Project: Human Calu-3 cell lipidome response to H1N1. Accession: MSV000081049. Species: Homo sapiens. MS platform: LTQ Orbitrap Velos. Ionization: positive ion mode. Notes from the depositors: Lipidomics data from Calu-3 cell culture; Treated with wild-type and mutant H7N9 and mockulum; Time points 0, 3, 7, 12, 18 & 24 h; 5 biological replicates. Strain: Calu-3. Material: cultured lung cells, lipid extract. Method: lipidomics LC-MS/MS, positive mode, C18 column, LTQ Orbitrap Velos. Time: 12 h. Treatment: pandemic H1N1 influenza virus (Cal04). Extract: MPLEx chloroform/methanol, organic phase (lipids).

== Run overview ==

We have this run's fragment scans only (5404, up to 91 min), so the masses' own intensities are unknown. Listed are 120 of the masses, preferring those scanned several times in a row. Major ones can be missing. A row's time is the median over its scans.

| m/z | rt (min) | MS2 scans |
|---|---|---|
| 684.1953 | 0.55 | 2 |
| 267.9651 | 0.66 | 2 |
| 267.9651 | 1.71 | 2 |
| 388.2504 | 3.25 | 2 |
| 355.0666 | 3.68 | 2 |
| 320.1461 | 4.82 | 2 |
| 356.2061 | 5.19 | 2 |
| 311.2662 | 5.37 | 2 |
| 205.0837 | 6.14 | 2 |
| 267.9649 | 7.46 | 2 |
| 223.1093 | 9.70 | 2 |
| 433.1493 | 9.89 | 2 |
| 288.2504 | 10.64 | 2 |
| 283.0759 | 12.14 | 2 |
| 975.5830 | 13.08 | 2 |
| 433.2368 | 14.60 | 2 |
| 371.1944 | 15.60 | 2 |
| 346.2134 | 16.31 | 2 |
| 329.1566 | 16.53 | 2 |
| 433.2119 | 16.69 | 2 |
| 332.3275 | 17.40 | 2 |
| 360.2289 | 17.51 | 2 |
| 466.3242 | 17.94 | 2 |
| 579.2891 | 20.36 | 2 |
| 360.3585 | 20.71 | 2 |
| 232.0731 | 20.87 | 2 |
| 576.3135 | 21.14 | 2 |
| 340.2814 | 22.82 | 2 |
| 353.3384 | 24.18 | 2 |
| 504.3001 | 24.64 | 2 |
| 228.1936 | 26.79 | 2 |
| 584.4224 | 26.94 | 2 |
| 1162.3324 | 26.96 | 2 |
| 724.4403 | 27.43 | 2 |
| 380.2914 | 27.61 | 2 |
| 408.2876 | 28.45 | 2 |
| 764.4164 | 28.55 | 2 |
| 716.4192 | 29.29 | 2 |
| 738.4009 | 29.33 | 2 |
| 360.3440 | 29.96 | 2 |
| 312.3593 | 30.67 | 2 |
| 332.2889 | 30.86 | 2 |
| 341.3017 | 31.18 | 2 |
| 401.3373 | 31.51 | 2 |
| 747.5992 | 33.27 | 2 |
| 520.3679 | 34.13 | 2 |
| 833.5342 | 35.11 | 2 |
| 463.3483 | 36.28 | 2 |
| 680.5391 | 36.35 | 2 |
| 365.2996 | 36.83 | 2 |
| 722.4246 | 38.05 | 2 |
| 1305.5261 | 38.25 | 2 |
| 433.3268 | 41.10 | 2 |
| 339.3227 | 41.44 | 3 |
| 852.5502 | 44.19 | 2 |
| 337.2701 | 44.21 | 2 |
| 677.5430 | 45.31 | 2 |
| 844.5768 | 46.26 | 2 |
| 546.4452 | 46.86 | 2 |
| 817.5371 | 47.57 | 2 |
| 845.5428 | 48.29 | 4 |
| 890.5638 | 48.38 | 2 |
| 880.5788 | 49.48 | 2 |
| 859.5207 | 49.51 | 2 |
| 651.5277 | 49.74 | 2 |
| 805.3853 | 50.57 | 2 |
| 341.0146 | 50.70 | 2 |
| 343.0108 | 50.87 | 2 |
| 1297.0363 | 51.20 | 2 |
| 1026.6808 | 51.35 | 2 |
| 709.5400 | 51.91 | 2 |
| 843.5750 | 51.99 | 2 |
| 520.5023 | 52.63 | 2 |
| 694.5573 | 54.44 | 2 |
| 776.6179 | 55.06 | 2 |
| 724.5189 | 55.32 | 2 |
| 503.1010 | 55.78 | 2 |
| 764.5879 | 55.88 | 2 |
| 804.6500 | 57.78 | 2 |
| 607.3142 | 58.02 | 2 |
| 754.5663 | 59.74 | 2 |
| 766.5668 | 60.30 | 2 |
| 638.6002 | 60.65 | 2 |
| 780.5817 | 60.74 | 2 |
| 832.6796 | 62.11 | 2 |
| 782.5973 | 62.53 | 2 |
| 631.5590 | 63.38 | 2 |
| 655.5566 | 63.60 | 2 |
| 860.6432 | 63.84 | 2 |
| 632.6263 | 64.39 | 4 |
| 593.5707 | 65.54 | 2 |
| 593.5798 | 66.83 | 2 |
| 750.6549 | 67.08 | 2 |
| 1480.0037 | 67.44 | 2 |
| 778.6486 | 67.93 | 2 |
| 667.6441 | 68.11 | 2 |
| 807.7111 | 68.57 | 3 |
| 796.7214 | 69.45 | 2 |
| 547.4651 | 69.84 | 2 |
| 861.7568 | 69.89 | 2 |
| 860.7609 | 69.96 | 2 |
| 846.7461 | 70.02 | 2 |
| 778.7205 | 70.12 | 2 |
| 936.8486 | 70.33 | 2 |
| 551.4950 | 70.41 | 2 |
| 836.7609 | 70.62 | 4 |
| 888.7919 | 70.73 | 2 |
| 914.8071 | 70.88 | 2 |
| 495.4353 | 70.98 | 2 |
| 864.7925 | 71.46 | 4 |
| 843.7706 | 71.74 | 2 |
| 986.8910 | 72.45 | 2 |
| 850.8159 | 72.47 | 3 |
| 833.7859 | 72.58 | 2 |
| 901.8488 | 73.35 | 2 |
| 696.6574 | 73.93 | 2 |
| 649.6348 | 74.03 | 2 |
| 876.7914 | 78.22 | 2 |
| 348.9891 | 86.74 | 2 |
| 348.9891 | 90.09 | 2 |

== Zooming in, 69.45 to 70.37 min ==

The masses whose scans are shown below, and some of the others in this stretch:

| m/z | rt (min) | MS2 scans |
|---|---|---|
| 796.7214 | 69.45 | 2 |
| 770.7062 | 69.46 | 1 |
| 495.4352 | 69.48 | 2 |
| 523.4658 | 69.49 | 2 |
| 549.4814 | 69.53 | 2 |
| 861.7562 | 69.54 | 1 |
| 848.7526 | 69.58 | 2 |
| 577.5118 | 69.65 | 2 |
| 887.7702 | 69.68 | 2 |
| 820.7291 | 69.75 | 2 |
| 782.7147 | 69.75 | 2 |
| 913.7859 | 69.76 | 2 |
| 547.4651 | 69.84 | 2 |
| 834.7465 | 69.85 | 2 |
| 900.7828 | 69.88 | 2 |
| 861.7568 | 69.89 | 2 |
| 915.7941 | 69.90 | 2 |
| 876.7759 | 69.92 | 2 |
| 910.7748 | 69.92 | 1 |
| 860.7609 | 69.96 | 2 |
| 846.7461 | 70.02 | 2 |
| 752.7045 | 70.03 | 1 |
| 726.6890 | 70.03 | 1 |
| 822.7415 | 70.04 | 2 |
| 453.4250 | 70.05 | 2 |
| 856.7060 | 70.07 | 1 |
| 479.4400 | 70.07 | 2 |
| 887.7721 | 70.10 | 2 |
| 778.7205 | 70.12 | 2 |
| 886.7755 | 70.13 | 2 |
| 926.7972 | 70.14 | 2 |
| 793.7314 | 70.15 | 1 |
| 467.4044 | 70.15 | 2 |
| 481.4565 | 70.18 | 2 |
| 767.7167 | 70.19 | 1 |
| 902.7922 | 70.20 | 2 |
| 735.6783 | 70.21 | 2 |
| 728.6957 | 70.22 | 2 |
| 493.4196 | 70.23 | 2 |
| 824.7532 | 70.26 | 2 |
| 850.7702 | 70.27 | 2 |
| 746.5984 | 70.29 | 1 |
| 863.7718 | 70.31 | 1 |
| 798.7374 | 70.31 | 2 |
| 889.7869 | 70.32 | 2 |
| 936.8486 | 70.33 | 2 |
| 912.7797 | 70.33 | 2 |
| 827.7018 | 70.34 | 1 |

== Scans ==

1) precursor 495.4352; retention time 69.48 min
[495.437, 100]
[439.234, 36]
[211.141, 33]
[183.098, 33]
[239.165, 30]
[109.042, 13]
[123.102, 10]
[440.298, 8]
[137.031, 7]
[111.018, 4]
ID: Composition C31H59O4+; not identified further. A better scan would help confirm this.

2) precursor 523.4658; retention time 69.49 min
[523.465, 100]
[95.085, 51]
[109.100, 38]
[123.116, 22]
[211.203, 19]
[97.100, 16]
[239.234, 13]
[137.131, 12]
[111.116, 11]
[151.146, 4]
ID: Ion formula probably C33H63O4+.
Assigned peaks: 95.085 C7H11+; 97.100 C7H13+; 109.100 C8H13+; 111.116 C8H15+; 123.116 C9H15+; 137.131 C10H17+; 151.146 C11H19+; 211.203 C14H27O+; 239.234 C16H31O+; 523.465 precursor

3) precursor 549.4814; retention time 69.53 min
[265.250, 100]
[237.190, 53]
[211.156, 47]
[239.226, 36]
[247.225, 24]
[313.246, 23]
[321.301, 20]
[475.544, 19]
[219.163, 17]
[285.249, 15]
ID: Composition C35H65O4+; not identified further. A better scan would help confirm this.

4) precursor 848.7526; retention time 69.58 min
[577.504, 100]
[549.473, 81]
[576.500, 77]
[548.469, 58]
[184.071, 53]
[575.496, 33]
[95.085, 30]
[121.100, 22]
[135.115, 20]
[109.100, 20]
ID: Fragments with one fitting formula: 135.115 C10H15+, 121.100 C9H13+, 109.100 C8H13+, 95.085 C7H11+.

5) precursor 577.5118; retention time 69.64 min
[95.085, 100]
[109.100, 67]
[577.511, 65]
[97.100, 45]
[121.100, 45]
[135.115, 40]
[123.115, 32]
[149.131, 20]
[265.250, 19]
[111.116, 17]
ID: Ion C37H69O4+, likely [M+H-H2O]+ of C37H70O5; structure open. Estimated probability 0.95. Class: Glycerolipids.
Assigned peaks: 95.085 C7H11+; 97.100 C7H13+; 109.100 C8H13+; 111.116 C8H15+; 121.100 C9H13+; 123.115 C9H15+; 135.115 C10H15+; 149.131 C11H17+; 265.250 C18H33O+; 577.511 precursor

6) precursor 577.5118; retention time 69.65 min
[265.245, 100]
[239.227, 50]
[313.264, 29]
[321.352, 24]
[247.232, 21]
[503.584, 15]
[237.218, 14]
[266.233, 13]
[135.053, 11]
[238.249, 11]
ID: Composition C37H69O4+; not identified further. A better scan would help confirm this.

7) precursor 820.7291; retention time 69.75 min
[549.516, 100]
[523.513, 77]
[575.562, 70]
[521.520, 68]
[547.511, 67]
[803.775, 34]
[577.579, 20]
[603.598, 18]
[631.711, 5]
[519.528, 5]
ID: Composition C51H98NO6+; not identified further. A better scan would help confirm this.

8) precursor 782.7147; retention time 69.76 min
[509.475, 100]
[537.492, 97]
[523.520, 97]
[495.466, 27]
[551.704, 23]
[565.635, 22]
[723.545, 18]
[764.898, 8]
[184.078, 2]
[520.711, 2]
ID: Composition C48H96NO6+; not identified further. A better scan would help confirm this.

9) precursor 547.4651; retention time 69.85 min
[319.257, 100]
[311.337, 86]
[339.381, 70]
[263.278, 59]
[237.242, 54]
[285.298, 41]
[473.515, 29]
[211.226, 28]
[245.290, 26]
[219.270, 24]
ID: Composition C35H63O4+; not identified further. A better scan would help confirm this. Some main peaks are unassigned, so the spectrum may be mixed.

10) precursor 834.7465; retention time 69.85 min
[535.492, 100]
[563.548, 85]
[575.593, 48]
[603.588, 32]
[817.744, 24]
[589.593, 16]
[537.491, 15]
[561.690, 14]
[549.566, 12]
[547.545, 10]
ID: Ion formula probably C52H100NO6+.

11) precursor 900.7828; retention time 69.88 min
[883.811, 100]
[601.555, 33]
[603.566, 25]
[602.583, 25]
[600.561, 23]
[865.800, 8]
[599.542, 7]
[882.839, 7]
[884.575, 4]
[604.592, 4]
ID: Ion formula probably C57H104NO6+. What was isolated is the M+2 isotope of that ion.

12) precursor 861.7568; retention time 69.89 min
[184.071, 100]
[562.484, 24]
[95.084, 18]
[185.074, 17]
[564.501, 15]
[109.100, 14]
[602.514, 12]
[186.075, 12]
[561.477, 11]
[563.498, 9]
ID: Fragments with one fitting formula: 109.100 C8H13+, 95.084 C7H11+.

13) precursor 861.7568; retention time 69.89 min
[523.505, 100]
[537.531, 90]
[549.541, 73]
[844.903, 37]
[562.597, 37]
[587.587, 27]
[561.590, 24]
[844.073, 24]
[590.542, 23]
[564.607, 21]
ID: Ion formula probably C53H101N2O6+. This ion alone may not settle the call. Estimated probability 0.70.
Assigned peaks: 523.505 C37H65N+•; 537.531 C34H69N2O2+; 561.590 C39H77O+

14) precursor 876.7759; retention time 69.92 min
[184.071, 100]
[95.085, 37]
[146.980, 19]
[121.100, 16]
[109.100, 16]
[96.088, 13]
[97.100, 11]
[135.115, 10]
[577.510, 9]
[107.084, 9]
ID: Fragments with one fitting formula: 135.115 C10H15+, 121.100 C9H13+, 109.100 C8H13+, 107.084 C8H11+, 97.100 C7H13+, 95.085 C7H11+.

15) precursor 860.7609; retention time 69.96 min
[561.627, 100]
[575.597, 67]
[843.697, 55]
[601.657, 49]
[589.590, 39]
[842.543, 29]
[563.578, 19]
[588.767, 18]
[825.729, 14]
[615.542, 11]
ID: Ion formula probably C54H102NO6+.

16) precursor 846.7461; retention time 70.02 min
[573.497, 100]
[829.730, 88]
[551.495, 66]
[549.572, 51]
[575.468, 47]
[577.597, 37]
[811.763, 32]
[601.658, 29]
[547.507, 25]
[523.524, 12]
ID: Ion formula probably C53H100NO6+.

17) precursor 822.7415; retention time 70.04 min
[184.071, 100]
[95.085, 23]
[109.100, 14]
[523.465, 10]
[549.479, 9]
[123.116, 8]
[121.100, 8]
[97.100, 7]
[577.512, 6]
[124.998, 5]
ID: Fragments with one fitting formula: 123.116 C9H15+, 121.100 C9H13+, 109.100 C8H13+, 97.100 C7H13+, 95.085 C7H11+.

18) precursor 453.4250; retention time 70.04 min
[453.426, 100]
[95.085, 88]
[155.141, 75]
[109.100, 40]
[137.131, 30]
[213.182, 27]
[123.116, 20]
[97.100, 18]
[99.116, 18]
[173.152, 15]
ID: Ion formula probably C29H57O3+. Estimated probability 0.56.
Assigned peaks: 95.085 C7H11+; 97.100 C7H13+; 99.116 C7H15+; 109.100 C8H13+; 123.116 C9H15+; 137.131 C10H17+; 155.141 C10H19O+; 173.152 C10H21O2+; 213.182 C13H25O2+; 453.426 precursor

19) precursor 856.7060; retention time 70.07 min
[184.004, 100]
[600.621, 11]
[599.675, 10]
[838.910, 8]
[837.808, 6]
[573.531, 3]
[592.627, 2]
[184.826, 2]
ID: Ion formula probably C50H99NO7P+. A better scan would help confirm this.

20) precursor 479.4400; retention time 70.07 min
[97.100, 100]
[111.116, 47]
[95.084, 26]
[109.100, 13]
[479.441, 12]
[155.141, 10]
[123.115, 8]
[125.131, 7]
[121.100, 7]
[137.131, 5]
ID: Ion formula probably C31H59O3+. Estimated probability 0.82.
Assigned peaks: 95.084 C7H11+; 97.100 C7H13+; 109.100 C8H13+; 111.116 C8H15+; 121.100 C9H13+; 123.115 C9H15+; 125.131 C9H17+; 137.131 C10H17+; 155.141 C10H19O+; 479.441 precursor

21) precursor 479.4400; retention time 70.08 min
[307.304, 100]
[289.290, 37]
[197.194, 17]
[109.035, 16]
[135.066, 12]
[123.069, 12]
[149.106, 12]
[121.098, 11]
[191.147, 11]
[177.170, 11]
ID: Ion formula probably C31H59O3+. A better scan would help confirm this. Some main peaks are unassigned, so the spectrum may be mixed.

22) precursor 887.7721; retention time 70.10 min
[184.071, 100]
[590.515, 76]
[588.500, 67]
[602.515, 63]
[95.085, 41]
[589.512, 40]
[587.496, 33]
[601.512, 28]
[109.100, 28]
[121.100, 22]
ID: Fragments with one fitting formula: 121.100 C9H13+, 109.100 C8H13+, 95.085 C7H11+.

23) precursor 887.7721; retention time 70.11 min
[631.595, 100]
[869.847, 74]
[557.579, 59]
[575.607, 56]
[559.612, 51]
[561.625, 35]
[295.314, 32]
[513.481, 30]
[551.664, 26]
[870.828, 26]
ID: Ion formula probably C55H103N2O6+. This ion alone may not settle the call.

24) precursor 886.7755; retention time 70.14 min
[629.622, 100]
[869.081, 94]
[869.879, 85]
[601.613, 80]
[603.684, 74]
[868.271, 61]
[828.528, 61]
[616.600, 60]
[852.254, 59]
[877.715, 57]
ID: Composition C56H104NO6+; not identified further. A better scan would help confirm this.

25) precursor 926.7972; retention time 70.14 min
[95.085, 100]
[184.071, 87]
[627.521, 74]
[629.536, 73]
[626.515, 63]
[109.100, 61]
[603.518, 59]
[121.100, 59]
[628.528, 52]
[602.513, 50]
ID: Fragments with one fitting formula: 121.100 C9H13+, 109.100 C8H13+, 95.085 C7H11+.

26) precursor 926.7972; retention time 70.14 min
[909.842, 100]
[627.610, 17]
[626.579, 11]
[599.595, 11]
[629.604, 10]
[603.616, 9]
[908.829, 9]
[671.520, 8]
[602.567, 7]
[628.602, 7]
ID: Composition C59H106NO6+; not identified further. What was isolated is the M+2 isotope of that ion.

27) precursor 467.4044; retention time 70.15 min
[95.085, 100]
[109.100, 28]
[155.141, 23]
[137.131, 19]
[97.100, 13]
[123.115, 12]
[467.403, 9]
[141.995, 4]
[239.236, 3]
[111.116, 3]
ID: Ion formula probably C29H55O4+.
Assigned peaks: 95.085 C7H11+; 97.100 C7H13+; 109.100 C8H13+; 123.115 C9H15+; 137.131 C10H17+; 155.141 C10H19O+; 467.403 precursor

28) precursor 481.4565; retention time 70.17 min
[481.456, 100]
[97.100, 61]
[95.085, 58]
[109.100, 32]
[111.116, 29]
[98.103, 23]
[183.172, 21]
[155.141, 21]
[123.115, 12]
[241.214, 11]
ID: Formula candidates: C31H61O3+, score 0.82. Top candidate: [M+H]+ of C31H60O3. Assuming C31H61O3+: fragments: 241.214 C15H29O2+, 183.172 C12H23O+, 155.141 C10H19O+, 123.115 C9H15+, 111.116 C8H15+, 109.100 C8H13+, 97.100 C7H13+, 95.085 C7H11+.

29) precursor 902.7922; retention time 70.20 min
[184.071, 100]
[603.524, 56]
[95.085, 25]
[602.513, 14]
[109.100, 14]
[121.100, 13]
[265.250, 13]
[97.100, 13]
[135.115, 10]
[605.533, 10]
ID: Fragments with one fitting formula: 135.115 C10H15+, 121.100 C9H13+, 109.100 C8H13+, 97.100 C7H13+, 95.085 C7H11+.

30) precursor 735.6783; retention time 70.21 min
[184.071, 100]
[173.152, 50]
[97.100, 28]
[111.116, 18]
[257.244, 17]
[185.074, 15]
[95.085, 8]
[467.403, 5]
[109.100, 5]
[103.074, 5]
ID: Fragments with one fitting formula: 173.152 C10H21O2+, 111.116 C8H15+, 97.100 C7H13+, 95.085 C7H11+.

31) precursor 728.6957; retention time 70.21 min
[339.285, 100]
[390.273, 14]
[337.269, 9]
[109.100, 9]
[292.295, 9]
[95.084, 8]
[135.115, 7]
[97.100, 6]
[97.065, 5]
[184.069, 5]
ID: Fragments with one fitting formula: 135.115 C10H15+, 109.100 C8H13+, 97.100 C7H13+, 95.084 C7H11+. Formula candidates: C47H90N3O2+, score 0.49.

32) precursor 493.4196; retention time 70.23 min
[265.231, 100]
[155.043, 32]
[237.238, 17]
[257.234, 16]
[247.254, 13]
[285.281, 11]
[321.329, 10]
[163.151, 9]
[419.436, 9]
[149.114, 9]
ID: Composition C31H57O4+; not identified further. A better scan would help confirm this. Some main peaks are unassigned, so the spectrum may be mixed.

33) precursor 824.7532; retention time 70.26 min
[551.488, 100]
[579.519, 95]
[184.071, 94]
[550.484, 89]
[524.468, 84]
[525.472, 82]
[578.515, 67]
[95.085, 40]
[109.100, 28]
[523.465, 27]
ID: Fragments with one fitting formula: 109.100 C8H13+, 95.085 C7H11+.

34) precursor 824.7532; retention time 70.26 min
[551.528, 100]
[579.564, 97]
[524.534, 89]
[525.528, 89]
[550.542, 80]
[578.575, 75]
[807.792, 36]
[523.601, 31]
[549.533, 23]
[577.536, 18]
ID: Ion formula probably C51H100NO6+. What was isolated is the M+2 isotope of that ion.

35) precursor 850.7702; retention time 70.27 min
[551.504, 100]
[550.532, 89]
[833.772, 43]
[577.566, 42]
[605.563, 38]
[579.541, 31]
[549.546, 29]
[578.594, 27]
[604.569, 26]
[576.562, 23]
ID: Ion formula probably C53H102NO6+. What was isolated is the M+2 isotope of that ion.

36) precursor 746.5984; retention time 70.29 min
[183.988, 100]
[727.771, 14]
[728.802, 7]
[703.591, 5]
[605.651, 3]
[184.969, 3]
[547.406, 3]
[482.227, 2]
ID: Ion formula probably C42H85NO7P+. A better scan would help confirm this.

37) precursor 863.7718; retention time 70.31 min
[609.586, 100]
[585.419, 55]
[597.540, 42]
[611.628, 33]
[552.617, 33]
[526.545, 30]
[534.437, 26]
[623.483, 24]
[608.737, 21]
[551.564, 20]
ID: Ion formula probably C53H103N2O6+. This ion alone may not settle the call.

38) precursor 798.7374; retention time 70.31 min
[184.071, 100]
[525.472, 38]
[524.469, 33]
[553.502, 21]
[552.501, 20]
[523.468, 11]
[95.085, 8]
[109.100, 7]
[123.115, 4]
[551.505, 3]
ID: Fragments with one fitting formula: 109.100 C8H13+, 95.085 C7H11+.

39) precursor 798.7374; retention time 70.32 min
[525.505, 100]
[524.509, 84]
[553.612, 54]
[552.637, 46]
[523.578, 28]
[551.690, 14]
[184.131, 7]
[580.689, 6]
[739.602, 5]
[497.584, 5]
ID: Ion formula probably C49H98NO6+. What was isolated is the M+2 isotope of that ion.

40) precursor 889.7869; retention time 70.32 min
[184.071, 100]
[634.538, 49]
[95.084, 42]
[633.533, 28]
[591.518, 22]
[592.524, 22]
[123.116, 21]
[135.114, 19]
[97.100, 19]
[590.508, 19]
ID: Fragments with one fitting formula: 123.116 C9H15+, 97.100 C7H13+, 95.084 C7H11+.

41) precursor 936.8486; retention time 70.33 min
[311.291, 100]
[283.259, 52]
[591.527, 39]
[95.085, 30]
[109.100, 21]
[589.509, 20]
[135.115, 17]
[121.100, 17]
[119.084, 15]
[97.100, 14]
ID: Fragments with one fitting formula: 135.115 C10H15+, 121.100 C9H13+, 119.084 C9H11+, 109.100 C8H13+, 97.100 C7H13+, 95.085 C7H11+.

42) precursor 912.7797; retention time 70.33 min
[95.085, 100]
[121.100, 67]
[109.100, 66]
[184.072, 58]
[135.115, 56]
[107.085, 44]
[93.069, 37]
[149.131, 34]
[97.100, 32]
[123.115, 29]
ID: Fragments with one fitting formula: 149.131 C11H17+, 135.115 C10H15+, 123.115 C9H15+, 121.100 C9H13+, 109.100 C8H13+, 107.085 C8H11+, 97.100 C7H13+, 95.085 C7H11+, 93.069 C7H9+.

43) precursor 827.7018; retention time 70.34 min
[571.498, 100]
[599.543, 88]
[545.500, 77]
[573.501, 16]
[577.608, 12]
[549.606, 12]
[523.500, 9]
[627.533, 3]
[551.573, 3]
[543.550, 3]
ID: Composition C51H96NaO6+; not identified further. This ion alone may not settle the call.

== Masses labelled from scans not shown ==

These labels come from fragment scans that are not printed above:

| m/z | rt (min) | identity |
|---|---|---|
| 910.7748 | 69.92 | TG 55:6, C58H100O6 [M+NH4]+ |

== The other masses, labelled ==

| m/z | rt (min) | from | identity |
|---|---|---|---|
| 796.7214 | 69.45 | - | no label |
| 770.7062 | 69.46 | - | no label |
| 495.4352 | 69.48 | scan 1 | probably C31H59O4+ |
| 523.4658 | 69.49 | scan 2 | tentatively C33H63O4+ |
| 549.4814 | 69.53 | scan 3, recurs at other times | probably C35H65O4+ (perhaps background, or a peak's tail) |
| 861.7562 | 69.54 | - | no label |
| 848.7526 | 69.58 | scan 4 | no label |
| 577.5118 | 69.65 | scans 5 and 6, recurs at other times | probably C37H70O5 [M+H-H2O]+ (perhaps background, or a peak's tail) |
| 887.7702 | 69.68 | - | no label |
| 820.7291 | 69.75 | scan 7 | probably C51H98NO6+ |
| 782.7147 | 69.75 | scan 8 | probably C48H96NO6+ |
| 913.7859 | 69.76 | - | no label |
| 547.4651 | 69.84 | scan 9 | probably C35H63O4+ (the spectrum may be mixed) |
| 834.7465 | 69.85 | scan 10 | tentatively C52H100NO6+ |
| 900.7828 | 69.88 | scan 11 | perhaps an isotope peak of C57H104NO6+ |
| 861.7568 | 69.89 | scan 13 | tentatively C53H101N2O6+ |
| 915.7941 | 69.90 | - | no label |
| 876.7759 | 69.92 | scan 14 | no label |
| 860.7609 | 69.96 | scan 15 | tentatively C54H102NO6+ |
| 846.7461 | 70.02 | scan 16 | tentatively C53H100NO6+ |
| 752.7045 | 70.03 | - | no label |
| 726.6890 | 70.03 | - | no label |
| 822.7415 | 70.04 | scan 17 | no label |
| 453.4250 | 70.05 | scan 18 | tentatively C29H57O3+ |
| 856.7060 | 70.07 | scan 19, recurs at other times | tentatively C50H99NO7P+ (perhaps background, or a peak's tail) |
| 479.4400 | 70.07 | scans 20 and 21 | tentatively C31H59O3+ |
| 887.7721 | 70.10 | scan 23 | tentatively C55H103N2O6+ |
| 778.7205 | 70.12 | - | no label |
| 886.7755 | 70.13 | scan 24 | probably C56H104NO6+ |
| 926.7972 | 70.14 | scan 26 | perhaps an isotope peak of C59H106NO6+ |
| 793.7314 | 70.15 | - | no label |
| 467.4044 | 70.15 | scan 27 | tentatively C29H55O4+ |
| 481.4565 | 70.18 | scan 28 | no label |
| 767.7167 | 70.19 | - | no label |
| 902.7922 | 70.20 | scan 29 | no label |
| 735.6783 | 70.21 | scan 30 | no label |
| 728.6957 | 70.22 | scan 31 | no label |
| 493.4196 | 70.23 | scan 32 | probably C31H57O4+ (the spectrum may be mixed) |
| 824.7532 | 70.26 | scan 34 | perhaps an isotope peak of C51H100NO6+ |
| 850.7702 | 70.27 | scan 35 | perhaps an isotope peak of C53H102NO6+ |
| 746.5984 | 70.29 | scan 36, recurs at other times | tentatively C42H85NO7P+ (perhaps background, or a peak's tail) |
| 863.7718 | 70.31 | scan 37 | tentatively C53H103N2O6+ |
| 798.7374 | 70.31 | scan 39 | perhaps an isotope peak of C49H98NO6+ |
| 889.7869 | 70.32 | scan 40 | no label |
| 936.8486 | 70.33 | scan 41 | no label |
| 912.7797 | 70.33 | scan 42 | no label |
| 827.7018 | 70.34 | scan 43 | probably C51H96NaO6+ |